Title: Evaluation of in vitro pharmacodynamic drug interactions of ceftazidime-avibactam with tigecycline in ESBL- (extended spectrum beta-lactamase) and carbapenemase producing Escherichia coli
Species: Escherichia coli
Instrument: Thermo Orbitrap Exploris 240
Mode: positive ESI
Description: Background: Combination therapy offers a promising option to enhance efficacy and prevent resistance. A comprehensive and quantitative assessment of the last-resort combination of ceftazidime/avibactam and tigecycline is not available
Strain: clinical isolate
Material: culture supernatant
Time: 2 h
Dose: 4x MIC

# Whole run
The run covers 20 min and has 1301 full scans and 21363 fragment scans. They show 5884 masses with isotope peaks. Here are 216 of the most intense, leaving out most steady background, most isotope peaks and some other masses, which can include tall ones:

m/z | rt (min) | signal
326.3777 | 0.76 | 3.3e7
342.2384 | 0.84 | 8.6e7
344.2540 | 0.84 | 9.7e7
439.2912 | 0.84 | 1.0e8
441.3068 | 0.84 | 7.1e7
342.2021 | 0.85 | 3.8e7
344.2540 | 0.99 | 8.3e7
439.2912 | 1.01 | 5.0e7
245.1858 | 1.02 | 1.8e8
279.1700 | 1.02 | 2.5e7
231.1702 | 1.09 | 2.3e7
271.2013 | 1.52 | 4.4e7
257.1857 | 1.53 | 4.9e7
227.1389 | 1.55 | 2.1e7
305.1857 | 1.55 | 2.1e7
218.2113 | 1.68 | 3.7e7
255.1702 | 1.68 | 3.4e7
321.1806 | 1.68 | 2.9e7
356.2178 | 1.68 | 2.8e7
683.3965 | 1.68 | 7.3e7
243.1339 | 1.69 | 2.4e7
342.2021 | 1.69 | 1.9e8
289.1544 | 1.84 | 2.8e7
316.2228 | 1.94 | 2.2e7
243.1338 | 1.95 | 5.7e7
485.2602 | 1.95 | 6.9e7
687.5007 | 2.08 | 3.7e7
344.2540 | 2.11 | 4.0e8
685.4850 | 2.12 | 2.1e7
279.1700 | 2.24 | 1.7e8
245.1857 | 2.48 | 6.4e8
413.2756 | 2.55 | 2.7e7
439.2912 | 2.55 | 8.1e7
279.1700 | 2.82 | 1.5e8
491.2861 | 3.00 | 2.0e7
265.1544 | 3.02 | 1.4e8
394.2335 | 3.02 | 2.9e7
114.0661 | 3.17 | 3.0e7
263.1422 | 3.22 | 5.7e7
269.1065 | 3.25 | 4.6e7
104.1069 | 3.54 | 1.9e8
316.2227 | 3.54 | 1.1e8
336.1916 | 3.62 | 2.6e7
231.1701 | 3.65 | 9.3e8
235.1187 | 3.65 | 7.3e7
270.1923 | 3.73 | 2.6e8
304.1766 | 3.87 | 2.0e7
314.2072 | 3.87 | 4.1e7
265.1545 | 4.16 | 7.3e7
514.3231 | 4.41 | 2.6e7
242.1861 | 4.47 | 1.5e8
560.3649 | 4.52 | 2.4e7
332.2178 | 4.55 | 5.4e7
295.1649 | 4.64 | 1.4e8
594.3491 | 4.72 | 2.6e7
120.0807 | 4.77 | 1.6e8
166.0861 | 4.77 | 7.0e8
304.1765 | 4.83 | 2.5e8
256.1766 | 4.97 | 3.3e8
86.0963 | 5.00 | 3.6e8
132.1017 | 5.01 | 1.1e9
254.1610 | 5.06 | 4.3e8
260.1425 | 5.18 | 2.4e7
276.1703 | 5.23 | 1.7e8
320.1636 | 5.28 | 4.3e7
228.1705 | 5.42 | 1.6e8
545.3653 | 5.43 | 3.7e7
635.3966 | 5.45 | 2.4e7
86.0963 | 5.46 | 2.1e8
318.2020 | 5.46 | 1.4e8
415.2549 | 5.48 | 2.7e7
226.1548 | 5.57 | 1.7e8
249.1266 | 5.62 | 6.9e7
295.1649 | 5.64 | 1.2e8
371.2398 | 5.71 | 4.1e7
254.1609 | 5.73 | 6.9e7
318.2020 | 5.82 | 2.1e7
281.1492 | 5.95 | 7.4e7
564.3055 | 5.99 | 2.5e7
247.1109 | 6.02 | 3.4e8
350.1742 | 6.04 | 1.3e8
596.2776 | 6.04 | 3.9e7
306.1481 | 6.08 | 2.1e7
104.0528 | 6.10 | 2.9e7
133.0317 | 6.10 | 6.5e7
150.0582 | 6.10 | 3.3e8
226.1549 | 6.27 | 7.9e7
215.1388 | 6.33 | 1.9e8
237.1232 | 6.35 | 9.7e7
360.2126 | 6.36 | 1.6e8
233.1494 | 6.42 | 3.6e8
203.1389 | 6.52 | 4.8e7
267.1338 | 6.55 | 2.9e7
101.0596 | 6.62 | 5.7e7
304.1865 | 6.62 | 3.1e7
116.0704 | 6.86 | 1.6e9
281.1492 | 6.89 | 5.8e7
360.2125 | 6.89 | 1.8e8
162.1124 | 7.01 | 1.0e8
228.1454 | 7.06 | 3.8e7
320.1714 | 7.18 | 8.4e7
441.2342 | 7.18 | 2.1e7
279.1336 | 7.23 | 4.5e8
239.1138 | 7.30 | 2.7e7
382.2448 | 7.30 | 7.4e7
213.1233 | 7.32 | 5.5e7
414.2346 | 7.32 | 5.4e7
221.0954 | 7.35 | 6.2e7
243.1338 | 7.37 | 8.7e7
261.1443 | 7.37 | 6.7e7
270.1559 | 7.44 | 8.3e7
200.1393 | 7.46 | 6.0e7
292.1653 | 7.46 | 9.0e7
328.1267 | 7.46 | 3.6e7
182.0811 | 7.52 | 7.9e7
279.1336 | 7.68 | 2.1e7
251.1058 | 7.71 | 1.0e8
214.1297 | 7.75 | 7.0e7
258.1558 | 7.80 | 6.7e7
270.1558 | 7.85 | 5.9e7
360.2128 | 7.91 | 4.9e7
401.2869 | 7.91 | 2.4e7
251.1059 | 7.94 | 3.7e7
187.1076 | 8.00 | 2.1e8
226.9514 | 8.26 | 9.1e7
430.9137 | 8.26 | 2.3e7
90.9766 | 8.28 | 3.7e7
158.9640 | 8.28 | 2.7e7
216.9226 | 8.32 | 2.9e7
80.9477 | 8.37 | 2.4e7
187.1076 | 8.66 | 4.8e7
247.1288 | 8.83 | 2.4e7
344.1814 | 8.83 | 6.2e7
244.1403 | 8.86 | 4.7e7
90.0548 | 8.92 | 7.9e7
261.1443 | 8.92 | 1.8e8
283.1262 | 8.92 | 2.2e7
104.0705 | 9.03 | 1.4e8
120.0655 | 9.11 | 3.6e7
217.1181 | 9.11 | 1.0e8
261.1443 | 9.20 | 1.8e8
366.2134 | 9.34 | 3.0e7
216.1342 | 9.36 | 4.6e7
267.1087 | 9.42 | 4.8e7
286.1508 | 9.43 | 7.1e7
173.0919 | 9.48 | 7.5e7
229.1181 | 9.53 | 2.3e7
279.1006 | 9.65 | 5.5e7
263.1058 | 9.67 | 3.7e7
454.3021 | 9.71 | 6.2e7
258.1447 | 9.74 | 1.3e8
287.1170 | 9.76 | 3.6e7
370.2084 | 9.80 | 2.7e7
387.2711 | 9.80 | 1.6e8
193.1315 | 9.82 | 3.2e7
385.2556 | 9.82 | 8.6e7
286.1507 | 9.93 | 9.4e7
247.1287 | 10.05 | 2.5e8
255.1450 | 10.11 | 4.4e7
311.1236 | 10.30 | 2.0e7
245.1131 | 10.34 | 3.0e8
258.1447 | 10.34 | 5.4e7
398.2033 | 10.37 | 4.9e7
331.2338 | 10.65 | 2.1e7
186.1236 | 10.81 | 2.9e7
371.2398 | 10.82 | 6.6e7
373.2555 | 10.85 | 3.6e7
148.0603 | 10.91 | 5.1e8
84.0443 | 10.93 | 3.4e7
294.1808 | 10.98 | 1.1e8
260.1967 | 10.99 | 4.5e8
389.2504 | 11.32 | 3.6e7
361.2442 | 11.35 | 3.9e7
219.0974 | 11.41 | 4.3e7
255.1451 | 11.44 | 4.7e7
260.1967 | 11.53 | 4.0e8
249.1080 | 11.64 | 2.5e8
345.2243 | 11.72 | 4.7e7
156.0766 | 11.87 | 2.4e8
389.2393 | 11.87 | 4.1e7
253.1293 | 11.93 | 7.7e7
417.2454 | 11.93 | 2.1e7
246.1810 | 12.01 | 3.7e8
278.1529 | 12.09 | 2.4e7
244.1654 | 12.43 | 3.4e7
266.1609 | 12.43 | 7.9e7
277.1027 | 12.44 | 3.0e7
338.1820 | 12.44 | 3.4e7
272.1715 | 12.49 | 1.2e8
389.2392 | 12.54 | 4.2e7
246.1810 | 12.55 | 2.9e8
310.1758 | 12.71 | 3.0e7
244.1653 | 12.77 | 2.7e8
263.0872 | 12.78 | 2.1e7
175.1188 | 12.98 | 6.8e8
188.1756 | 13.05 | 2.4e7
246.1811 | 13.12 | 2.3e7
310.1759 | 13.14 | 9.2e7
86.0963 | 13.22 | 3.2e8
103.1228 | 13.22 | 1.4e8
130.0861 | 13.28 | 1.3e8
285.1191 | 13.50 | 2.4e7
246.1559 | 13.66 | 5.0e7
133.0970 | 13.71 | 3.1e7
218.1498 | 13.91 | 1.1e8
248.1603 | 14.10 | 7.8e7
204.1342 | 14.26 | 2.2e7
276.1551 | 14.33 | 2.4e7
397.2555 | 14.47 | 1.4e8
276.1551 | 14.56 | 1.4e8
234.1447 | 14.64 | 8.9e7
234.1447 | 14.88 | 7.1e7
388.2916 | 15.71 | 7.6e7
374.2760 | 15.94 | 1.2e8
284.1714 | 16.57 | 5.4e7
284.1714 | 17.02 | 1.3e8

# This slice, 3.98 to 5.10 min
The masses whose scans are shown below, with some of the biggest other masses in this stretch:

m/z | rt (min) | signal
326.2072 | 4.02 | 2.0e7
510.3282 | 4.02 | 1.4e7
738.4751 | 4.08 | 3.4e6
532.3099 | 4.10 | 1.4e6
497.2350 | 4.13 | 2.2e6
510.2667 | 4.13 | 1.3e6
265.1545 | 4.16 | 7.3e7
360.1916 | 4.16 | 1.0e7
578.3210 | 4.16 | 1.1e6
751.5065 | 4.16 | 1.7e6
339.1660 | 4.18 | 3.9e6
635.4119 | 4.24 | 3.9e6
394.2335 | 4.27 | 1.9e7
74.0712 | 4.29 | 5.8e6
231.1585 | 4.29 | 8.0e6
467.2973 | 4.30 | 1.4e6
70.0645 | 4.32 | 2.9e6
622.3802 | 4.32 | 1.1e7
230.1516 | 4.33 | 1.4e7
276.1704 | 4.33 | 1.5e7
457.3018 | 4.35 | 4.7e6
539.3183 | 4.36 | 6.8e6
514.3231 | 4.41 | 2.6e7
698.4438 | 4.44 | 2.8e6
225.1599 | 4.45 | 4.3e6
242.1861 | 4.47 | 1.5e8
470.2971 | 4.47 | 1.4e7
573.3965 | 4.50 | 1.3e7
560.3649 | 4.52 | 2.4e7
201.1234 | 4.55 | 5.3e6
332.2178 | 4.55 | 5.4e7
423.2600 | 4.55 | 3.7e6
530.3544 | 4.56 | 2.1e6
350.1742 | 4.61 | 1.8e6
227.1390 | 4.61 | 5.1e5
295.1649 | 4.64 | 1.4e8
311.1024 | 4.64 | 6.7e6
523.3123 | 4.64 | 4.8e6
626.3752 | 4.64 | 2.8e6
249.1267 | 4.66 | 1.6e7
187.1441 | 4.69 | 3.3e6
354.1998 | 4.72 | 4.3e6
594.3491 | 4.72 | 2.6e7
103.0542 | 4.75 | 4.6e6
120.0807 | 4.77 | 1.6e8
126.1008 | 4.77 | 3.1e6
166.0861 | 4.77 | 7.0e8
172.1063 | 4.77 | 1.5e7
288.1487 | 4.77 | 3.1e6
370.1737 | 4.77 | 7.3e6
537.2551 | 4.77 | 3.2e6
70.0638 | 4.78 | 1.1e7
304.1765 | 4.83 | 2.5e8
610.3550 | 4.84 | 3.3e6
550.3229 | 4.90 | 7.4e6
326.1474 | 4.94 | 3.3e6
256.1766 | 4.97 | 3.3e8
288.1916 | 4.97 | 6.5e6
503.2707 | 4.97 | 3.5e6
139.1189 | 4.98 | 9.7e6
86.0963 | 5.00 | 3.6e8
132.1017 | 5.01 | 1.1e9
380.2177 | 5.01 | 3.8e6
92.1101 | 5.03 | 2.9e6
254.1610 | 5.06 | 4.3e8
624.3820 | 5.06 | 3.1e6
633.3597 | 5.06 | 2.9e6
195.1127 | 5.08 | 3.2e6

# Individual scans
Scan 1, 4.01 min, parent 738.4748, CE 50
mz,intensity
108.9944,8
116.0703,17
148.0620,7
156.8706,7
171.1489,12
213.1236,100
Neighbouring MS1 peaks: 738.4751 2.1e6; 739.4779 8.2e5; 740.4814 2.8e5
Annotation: By mass alone: 171.1489 C9H19N2O+, 148.0620 C6H6N5+, 116.0703 C5H10NO2+.

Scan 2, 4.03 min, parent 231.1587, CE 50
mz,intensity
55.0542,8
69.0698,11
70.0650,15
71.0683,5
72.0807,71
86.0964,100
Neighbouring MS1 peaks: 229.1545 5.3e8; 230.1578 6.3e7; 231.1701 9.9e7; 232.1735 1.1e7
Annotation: By mass alone: 86.0964 C5H12N+, 72.0807 C4H10N+, 70.0650 C4H8N+, 69.0698 C5H9+, 55.0542 C4H7+. The spectrum may be mixed.

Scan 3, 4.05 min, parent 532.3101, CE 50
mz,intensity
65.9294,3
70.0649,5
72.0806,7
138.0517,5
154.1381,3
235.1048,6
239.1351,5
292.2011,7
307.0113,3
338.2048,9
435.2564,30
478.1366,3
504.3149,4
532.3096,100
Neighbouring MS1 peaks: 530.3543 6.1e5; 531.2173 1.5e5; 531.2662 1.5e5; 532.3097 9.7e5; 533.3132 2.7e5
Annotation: Tentatively CC(C)C(N)C(=O)NC(C(=O)NC(C(=O)N1CCCC1C(=O)N1CCCC1C(=O)O)C(C)C)C(C)C or a related isomer (C25H43N5O6, [M+Na]+). Confidence 0.55. Likely class: Polypeptides.
Assigned peaks: m/z 532.3096 precursor; m/z 504.3149 C24H43N5NaO5+; m/z 435.2564 C20H36N4NaO5+; m/z 338.2048 C15H29N3NaO4+; m/z 292.2011 C16H26N3O2+; m/z 239.1351 C7H19N4O5+; m/z 235.1048 C10H16N2NaO3+; m/z 72.0806 C4H10N+; m/z 70.0649 C4H8N+

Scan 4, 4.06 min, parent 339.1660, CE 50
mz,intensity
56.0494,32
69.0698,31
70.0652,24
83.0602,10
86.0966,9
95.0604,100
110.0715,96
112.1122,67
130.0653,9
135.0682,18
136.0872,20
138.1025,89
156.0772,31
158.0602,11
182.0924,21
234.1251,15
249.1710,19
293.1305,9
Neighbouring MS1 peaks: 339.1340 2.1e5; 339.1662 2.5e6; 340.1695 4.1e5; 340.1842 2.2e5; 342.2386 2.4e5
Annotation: Ion formula probably C15H23N4O5+. Confidence 0.73. Likely class: Carboxylic acids and derivatives.
Assigned peaks: m/z 249.1710 C13H21N4O+; m/z 182.0924 C8H12N3O2+; m/z 158.0602 C10H8NO+; m/z 156.0772 C6H10N3O2+; m/z 138.1025 C7H12N3+; m/z 136.0872 C7H10N3+; m/z 135.0682 C8H9NO+•; m/z 130.0653 C9H8N+; m/z 112.1122 C7H14N+; m/z 110.0715 C5H8N3+; m/z 95.0604 C5H7N2+; m/z 86.0966 C5H12N+; m/z 83.0602 C4H7N2+; m/z 70.0652 C4H8N+; m/z 69.0698 C5H9+; m/z 56.0494 C3H6N+

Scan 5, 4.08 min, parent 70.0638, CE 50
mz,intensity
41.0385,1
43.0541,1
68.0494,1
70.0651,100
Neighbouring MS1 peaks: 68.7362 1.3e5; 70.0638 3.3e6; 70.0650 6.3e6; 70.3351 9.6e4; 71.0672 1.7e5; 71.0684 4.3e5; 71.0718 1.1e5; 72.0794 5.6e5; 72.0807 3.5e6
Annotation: Ion formula probably C4H8N+. Confidence 0.88.
Assigned peaks: m/z 70.0651 precursor; m/z 43.0541 C3H7+; m/z 41.0385 C3H5+

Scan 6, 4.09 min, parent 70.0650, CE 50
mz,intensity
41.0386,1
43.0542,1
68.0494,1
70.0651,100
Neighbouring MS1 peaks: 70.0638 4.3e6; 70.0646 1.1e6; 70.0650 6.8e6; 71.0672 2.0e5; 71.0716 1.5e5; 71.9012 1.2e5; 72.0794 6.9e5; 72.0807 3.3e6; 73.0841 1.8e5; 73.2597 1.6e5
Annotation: Ion formula C4H8N+; adduct and structure open. Possibly formed in the source. Confidence 0.99.
Assigned peaks: m/z 70.0651 precursor; m/z 43.0542 C3H7+; m/z 41.0386 C3H5+

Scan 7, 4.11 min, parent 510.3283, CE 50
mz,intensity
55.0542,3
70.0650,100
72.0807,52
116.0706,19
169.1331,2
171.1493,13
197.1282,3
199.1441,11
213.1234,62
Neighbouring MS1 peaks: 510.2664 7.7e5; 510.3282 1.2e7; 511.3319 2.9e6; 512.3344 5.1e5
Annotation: Comes out with scan 3, and the two masses fit one molecule, C25H43N5O6, as [M+Na]+ there and [M+H]+ here. Tentatively CC(C)C(N)C(=O)NC(C(=O)NC(C(=O)N1CCCC1C(=O)N1CCCC1C(=O)O)C(C)C)C(C)C or a related isomer (C25H43N5O6, [M+H]+). Confidence 0.53. Likely class: Polypeptides.
Possible structures for C25H43N5O6 [M+H]+ (probability): 0.47 CC(C)C(N)C(=O)NC(C(=O)NC(C(=O)N1CCCC1C(=O)N1CCCC1C(=O)O)C(C)C)C(C)C; 0.53 not listed
Assigned peaks: m/z 213.1234 C10H17N2O3+; m/z 199.1441 C10H19N2O2+; m/z 171.1493 C9H19N2O+; m/z 116.0706 C5H10NO2+; m/z 72.0807 C4H10N+; m/z 70.0650 C4H8N+

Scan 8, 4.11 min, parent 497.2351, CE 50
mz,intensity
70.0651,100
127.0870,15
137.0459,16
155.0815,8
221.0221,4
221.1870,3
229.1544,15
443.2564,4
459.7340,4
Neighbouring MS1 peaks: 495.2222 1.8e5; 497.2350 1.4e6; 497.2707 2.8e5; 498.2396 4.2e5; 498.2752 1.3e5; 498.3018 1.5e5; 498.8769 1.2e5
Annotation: By mass alone: 155.0815 C7H11N2O2+, 137.0459 C5H5N4O+, 127.0870 C6H11N2O+, 70.0651 C4H8N+. Tentative formulas, best first: C21H33N6O8+ 0.31.

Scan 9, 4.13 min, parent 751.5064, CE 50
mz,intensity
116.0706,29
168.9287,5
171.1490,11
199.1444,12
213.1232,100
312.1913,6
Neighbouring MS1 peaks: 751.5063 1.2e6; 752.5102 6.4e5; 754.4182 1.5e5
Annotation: By mass alone: 171.1490 C9H19N2O+, 116.0706 C5H10NO2+.

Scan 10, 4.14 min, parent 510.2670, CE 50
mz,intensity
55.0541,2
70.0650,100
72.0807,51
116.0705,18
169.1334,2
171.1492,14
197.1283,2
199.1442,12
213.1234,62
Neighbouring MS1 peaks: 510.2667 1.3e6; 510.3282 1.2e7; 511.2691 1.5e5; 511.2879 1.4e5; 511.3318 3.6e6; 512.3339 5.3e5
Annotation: By mass alone: 171.1492 C9H19N2O+, 116.0705 C5H10NO2+, 72.0807 C4H10N+, 70.0650 C4H8N+. Tentative formulas, best first: C22H36N7O7+ 0.21. The spectrum may be mixed.

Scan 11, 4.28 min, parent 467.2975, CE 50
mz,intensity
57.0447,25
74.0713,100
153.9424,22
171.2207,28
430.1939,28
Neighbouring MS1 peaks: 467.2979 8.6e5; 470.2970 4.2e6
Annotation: By mass alone: 74.0713 C2H8N3+, 57.0447 C2H5N2+.

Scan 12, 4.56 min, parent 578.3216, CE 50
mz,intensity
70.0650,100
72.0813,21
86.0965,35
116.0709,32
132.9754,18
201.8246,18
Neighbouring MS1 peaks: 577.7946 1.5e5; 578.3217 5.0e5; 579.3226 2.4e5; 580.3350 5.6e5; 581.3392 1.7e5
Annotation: By mass alone: 116.0709 C5H10NO2+, 86.0965 C5H12N+, 70.0650 C4H8N+. Tentative formulas, best first: C33H44N3O6+ 0.15.

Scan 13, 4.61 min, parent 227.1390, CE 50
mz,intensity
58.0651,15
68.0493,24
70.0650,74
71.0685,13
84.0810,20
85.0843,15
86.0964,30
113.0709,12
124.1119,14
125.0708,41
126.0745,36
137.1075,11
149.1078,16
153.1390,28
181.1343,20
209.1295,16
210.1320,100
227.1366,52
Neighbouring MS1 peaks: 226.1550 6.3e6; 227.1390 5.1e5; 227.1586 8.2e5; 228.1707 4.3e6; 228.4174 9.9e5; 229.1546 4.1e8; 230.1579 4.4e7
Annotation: By mass alone: 153.1390 C9H17N2+, 137.1075 C8H13N2+, 125.0708 C6H9N2O+, 124.1119 C8H14N+, 113.0709 C5H9N2O+, 86.0964 C5H12N+, 84.0810 C5H10N+, 70.0650 C4H8N+, 68.0493 C4H6N+, 58.0651 C3H8N+. The spectrum may be mixed.

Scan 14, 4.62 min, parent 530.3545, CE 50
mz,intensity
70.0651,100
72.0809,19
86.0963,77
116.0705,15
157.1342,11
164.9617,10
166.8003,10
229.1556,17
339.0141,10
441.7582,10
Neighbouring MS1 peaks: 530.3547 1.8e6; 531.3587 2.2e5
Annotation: By mass alone: 116.0705 C5H10NO2+, 86.0963 C5H12N+, 72.0809 C4H10N+, 70.0651 C4H8N+.

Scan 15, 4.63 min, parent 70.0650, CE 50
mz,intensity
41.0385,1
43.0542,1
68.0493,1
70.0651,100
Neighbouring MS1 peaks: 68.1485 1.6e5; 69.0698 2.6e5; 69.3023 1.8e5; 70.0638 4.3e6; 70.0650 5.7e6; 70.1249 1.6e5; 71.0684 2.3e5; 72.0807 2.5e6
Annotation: Ion formula C4H8N+; adduct and structure open. Confidence 0.99.
Assigned peaks: m/z 70.0651 precursor; m/z 43.0542 C3H7+; m/z 41.0385 C3H5+

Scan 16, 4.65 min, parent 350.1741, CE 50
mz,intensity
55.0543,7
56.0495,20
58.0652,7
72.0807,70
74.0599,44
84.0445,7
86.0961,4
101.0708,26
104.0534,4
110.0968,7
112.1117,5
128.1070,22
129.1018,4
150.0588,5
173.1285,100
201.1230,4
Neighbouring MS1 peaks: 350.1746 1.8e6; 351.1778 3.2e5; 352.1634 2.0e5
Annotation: Tentatively Thr-Val-Met, CSCCC(NC(=O)C(NC(=O)C(N)C(C)O)C(C)C)C(=O)O or a related isomer (C14H27N3O5S, [M+H]+). Confidence 0.68. Likely class: Carboxylic acids and derivatives.
Assigned peaks: m/z 201.1230 C9H17N2O3+; m/z 173.1285 C8H17N2O2+; m/z 150.0588 C5H12NO2S+; m/z 128.1070 C7H14NO+; m/z 112.1117 C7H14N+; m/z 110.0968 C7H12N+; m/z 104.0534 C4H10NS+; m/z 101.0708 C4H9N2O+; m/z 84.0445 C4H6NO+; m/z 74.0599 C3H8NO+; m/z 72.0807 C4H10N+; m/z 58.0652 C3H8N+; m/z 56.0495 C3H6N+; m/z 55.0543 C4H7+

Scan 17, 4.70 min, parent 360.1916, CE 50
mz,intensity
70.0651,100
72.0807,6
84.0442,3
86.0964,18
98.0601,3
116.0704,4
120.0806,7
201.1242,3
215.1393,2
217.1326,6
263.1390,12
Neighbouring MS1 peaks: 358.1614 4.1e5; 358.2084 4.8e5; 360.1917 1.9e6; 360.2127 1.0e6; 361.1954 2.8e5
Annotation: [M+H]+ of C19H25N3O4; probably Pro-Pro-Phe, O=C(O)C(Cc1ccccc1)NC(=O)C1CCCN1C(=O)C1CCCN1 or a near isomer. Confidence 0.73. Likely class: Polypeptides.
Assigned peaks: m/z 263.1390 C14H19N2O3+; m/z 217.1326 C13H17N2O+; m/z 120.0806 C8H10N+; m/z 86.0964 C5H12N+; m/z 72.0807 C4H10N+; m/z 70.0651 C4H8N+

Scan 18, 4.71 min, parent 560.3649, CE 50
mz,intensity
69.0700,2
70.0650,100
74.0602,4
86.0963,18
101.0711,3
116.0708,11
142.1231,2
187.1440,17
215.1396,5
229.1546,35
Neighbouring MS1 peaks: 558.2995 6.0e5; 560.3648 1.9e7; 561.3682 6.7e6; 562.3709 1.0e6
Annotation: Ion formula probably C26H50N5O8+. This ion alone may not settle the call. Confidence 0.77.
Assigned peaks: m/z 229.1546 C11H21N2O3+; m/z 215.1396 C10H19N2O3+; m/z 187.1440 C9H19N2O2+; m/z 116.0708 C5H10NO2+; m/z 86.0963 C5H12N+; m/z 70.0650 C4H8N+

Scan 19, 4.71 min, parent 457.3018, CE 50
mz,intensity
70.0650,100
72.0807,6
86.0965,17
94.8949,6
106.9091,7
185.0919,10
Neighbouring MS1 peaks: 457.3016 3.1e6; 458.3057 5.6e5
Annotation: Ion formula probably C22H41N4O6+. Confidence 0.54.
Assigned peaks: m/z 185.0919 C8H13N2O3+; m/z 86.0965 C5H12N+; m/z 72.0807 C4H10N+; m/z 70.0650 C4H8N+

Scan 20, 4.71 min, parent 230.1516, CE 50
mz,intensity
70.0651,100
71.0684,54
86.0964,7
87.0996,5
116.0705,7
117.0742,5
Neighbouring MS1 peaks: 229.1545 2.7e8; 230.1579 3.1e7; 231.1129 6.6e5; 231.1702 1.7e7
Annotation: By mass alone: 116.0705 C5H10NO2+, 86.0964 C5H12N+, 70.0651 C4H8N+. The spectrum may be mixed.

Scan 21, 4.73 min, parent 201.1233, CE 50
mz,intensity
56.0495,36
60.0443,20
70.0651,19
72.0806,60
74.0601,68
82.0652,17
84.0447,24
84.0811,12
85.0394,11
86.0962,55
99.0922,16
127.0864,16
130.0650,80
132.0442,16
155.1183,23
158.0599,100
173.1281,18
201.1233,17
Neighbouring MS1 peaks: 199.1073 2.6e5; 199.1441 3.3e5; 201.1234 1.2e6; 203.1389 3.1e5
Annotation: Ion formula C9H17N2O3+; adduct and structure open. Confidence 1.00.
Assigned peaks: m/z 201.1233 precursor; m/z 173.1281 C8H17N2O2+; m/z 155.1183 C8H15N2O+; m/z 130.0650 C9H8N+; m/z 127.0864 C6H11N2O+; m/z 99.0922 C5H11N2+; m/z 86.0962 C5H12N+; m/z 85.0394 C3H5N2O+; m/z 84.0811 C5H10N+; m/z 84.0447 C4H6NO+; m/z 82.0652 C5H8N+; m/z 74.0601 C3H8NO+; m/z 72.0806 C4H10N+; m/z 70.0651 C4H8N+; m/z 60.0443 C2H6NO+; m/z 56.0495 C3H6N+

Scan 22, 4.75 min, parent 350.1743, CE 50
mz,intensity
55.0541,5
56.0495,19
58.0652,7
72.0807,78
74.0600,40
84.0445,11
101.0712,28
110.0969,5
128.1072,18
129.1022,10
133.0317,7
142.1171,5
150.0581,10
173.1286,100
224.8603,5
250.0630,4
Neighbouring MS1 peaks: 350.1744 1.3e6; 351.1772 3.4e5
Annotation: Tentatively Thr-Val-Met, CSCCC(NC(=O)C(NC(=O)C(N)C(C)O)C(C)C)C(=O)O or a related isomer (C14H27N3O5S, [M+H]+). Confidence 0.68. Likely class: Carboxylic acids and derivatives.
Assigned peaks: m/z 173.1286 C8H17N2O2+; m/z 150.0581 C5H12NO2S+; m/z 133.0317 C5H9O2S+; m/z 129.1022 C6H13N2O+; m/z 128.1072 C7H14NO+; m/z 110.0969 C7H12N+; m/z 101.0712 C4H9N2O+; m/z 84.0445 C4H6NO+; m/z 74.0600 C3H8NO+; m/z 72.0807 C4H10N+; m/z 58.0652 C3H8N+; m/z 56.0495 C3H6N+; m/z 55.0541 C4H7+

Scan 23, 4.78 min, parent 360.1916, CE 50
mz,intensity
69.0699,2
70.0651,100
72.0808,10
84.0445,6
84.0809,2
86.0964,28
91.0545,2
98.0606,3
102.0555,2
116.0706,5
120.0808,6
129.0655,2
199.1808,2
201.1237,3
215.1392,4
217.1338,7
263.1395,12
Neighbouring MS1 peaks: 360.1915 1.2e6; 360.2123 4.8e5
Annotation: [M+H]+ of C19H25N3O4; probably Pro-Pro-Phe, O=C(O)C(Cc1ccccc1)NC(=O)C1CCCN1C(=O)C1CCCN1 or a near isomer. Confidence 0.72. Likely class: Polypeptides.
Assigned peaks: m/z 263.1395 C14H19N2O3+; m/z 217.1338 C13H17N2O+; m/z 120.0808 C8H10N+; m/z 116.0706 C5H10NO2+; m/z 86.0964 C5H12N+; m/z 84.0445 C4H6NO+; m/z 72.0808 C4H10N+; m/z 70.0651 C4H8N+

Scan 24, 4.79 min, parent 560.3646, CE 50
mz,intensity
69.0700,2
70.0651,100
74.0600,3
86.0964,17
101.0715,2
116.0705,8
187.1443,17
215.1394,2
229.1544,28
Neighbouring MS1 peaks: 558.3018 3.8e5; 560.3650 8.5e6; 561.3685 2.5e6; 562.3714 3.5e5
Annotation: By mass alone: 116.0705 C5H10NO2+, 86.0964 C5H12N+, 70.0651 C4H8N+.

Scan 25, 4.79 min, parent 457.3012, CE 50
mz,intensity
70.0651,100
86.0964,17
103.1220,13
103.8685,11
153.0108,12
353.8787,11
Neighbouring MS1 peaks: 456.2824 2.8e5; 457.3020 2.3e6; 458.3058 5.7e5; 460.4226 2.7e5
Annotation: Ion formula probably C22H41N4O6+. A better scan would help confirm this. Confidence 0.70.
Assigned peaks: m/z 103.1220 C5H15N2+; m/z 86.0964 C5H12N+; m/z 70.0651 C4H8N+

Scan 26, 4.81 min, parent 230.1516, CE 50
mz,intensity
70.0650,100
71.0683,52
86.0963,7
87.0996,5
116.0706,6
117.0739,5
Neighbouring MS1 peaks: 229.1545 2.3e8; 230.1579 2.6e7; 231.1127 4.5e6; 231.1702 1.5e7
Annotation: By mass alone: 116.0706 C5H10NO2+, 86.0963 C5H12N+, 70.0650 C4H8N+. The spectrum may be mixed.

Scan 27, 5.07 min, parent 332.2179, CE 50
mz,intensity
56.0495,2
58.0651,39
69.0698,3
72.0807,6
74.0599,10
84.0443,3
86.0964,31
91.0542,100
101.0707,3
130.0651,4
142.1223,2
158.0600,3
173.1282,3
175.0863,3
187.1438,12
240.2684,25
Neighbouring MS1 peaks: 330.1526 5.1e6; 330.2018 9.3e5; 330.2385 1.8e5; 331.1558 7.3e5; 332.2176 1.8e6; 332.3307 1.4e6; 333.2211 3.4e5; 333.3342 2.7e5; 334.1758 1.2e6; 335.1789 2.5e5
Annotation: Ion C15H30N3O5+, likely [M+H]+ of C15H29N3O5; structure open. Confidence 0.97.
Possible structures for C15H29N3O5 [M+H]+ (probability): 0.50 Ile-Thr-Val, CCC(C)C(N)C(=O)NC(C(=O)NC(C(=O)O)C(C)C)C(C)O; 0.08 Leu-Thr-Val, CC(C)CC(N)C(=O)NC(C(=O)NC(C(=O)O)C(C)C)C(C)O; 0.42 not listed
Assigned peaks: m/z 187.1438 C9H19N2O2+; m/z 91.0542 C7H7+; m/z 86.0964 C5H12N+; m/z 74.0599 C3H8NO+; m/z 72.0807 C4H10N+; m/z 58.0651 C3H8N+

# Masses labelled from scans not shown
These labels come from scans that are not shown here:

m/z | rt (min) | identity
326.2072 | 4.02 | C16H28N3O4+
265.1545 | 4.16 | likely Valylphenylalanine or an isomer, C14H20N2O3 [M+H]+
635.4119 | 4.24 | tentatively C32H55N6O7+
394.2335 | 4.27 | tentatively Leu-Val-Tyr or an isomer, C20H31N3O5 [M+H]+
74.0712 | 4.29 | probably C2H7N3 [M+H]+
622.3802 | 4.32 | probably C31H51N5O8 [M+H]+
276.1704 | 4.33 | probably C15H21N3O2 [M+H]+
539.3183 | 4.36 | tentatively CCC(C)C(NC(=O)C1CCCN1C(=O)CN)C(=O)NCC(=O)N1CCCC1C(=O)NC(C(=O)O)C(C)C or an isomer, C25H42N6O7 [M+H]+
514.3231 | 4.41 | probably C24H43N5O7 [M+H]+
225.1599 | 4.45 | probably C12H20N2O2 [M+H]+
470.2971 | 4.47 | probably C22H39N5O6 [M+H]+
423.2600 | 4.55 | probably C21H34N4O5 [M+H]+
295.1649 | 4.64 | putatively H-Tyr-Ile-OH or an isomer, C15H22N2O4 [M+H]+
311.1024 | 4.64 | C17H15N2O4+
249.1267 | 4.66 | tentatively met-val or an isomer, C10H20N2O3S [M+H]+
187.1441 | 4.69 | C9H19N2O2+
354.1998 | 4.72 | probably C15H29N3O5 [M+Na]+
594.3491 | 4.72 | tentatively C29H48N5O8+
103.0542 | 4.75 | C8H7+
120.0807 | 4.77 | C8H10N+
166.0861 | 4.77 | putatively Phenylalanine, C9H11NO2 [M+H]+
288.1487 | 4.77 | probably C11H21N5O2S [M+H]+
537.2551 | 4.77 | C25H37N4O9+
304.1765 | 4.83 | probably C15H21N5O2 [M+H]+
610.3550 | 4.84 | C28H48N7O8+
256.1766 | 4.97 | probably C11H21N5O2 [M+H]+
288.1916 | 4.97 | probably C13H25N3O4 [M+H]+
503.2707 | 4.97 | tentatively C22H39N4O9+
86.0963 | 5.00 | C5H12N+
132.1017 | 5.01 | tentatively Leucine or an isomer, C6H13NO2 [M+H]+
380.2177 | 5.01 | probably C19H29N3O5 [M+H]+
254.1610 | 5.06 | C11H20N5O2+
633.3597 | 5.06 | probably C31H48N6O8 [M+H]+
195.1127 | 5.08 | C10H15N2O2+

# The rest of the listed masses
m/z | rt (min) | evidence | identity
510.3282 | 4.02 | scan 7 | tentatively CC(C)C(N)C(=O)NC(C(=O)NC(C(=O)N1CCCC1C(=O)N1CCCC1C(=O)O)C(C)C)C(C)C or an isomer, C25H43N5O6 [M+H]+
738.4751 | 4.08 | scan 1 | unknown
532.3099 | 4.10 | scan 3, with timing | probably [M+Na]+ of the molecule that gives 510.3282 (C25H43N5O6)
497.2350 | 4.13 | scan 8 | unknown
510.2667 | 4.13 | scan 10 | unknown
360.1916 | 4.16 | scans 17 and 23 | likely Pro-Pro-Phe or an isomer, C19H25N3O4 [M+H]+
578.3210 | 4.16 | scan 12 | unknown
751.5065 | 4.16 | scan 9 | unknown
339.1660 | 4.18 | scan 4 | tentatively C15H23N4O5+
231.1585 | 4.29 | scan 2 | unknown
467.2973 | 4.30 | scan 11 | unknown
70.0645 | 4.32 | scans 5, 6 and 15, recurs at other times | tentatively C4H8N+ (perhaps background, or a peak's tail)
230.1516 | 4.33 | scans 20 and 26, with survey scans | probably an isotope peak of 229.1544
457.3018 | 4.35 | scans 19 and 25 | tentatively C22H41N4O6+
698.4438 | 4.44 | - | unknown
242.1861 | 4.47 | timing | probably [M+NH4]+ of the molecule that gives 225.1599 (C12H20N2O2)
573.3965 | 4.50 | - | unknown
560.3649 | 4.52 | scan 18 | tentatively C26H50N5O8+
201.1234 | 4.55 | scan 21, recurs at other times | C9H17N2O3+ (perhaps background, or a peak's tail)
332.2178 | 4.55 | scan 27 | probably C15H29N3O5 [M+H]+
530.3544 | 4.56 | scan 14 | unknown
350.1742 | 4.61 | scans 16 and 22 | tentatively Thr-Val-Met or an isomer, C14H27N3O5S [M+H]+
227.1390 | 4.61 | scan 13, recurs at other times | unknown (perhaps background, or a peak's tail)
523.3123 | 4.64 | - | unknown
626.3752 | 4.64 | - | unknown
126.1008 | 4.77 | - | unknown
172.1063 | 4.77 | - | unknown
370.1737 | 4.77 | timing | probably [M+K]+ of the molecule that gives 354.1998 (C15H29N3O5)
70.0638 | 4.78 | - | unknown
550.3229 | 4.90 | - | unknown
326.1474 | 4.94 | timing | probably [M+K]+ of the molecule that gives 288.1916 (C13H25N3O4)
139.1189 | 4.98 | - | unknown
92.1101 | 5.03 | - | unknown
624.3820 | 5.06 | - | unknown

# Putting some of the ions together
- At 4.02 min, 2 masses probably come from one molecule, tentatively CC(C)C(N)C(=O)NC(C(=O)NC(C(=O)N1CCCC1C(=O)N1CCCC1C(=O)O)C(C)C)C(C)C or an isomer (C25H43N5O6): 510.3282 [M+H]+ and 532.3099 [M+Na]+.
- At 4.45 min, 2 masses probably come from one molecule, C12H20N2O2: 225.1599 [M+H]+ and 242.1861 [M+NH4]+.
- At 4.72 min, 2 masses probably come from one molecule, C15H29N3O5: 354.1998 [M+Na]+ and 370.1737 [M+K]+.
- At 4.97 min, 2 masses probably come from one molecule, C13H25N3O4: 288.1916 [M+H]+ and 326.1474 [M+K]+.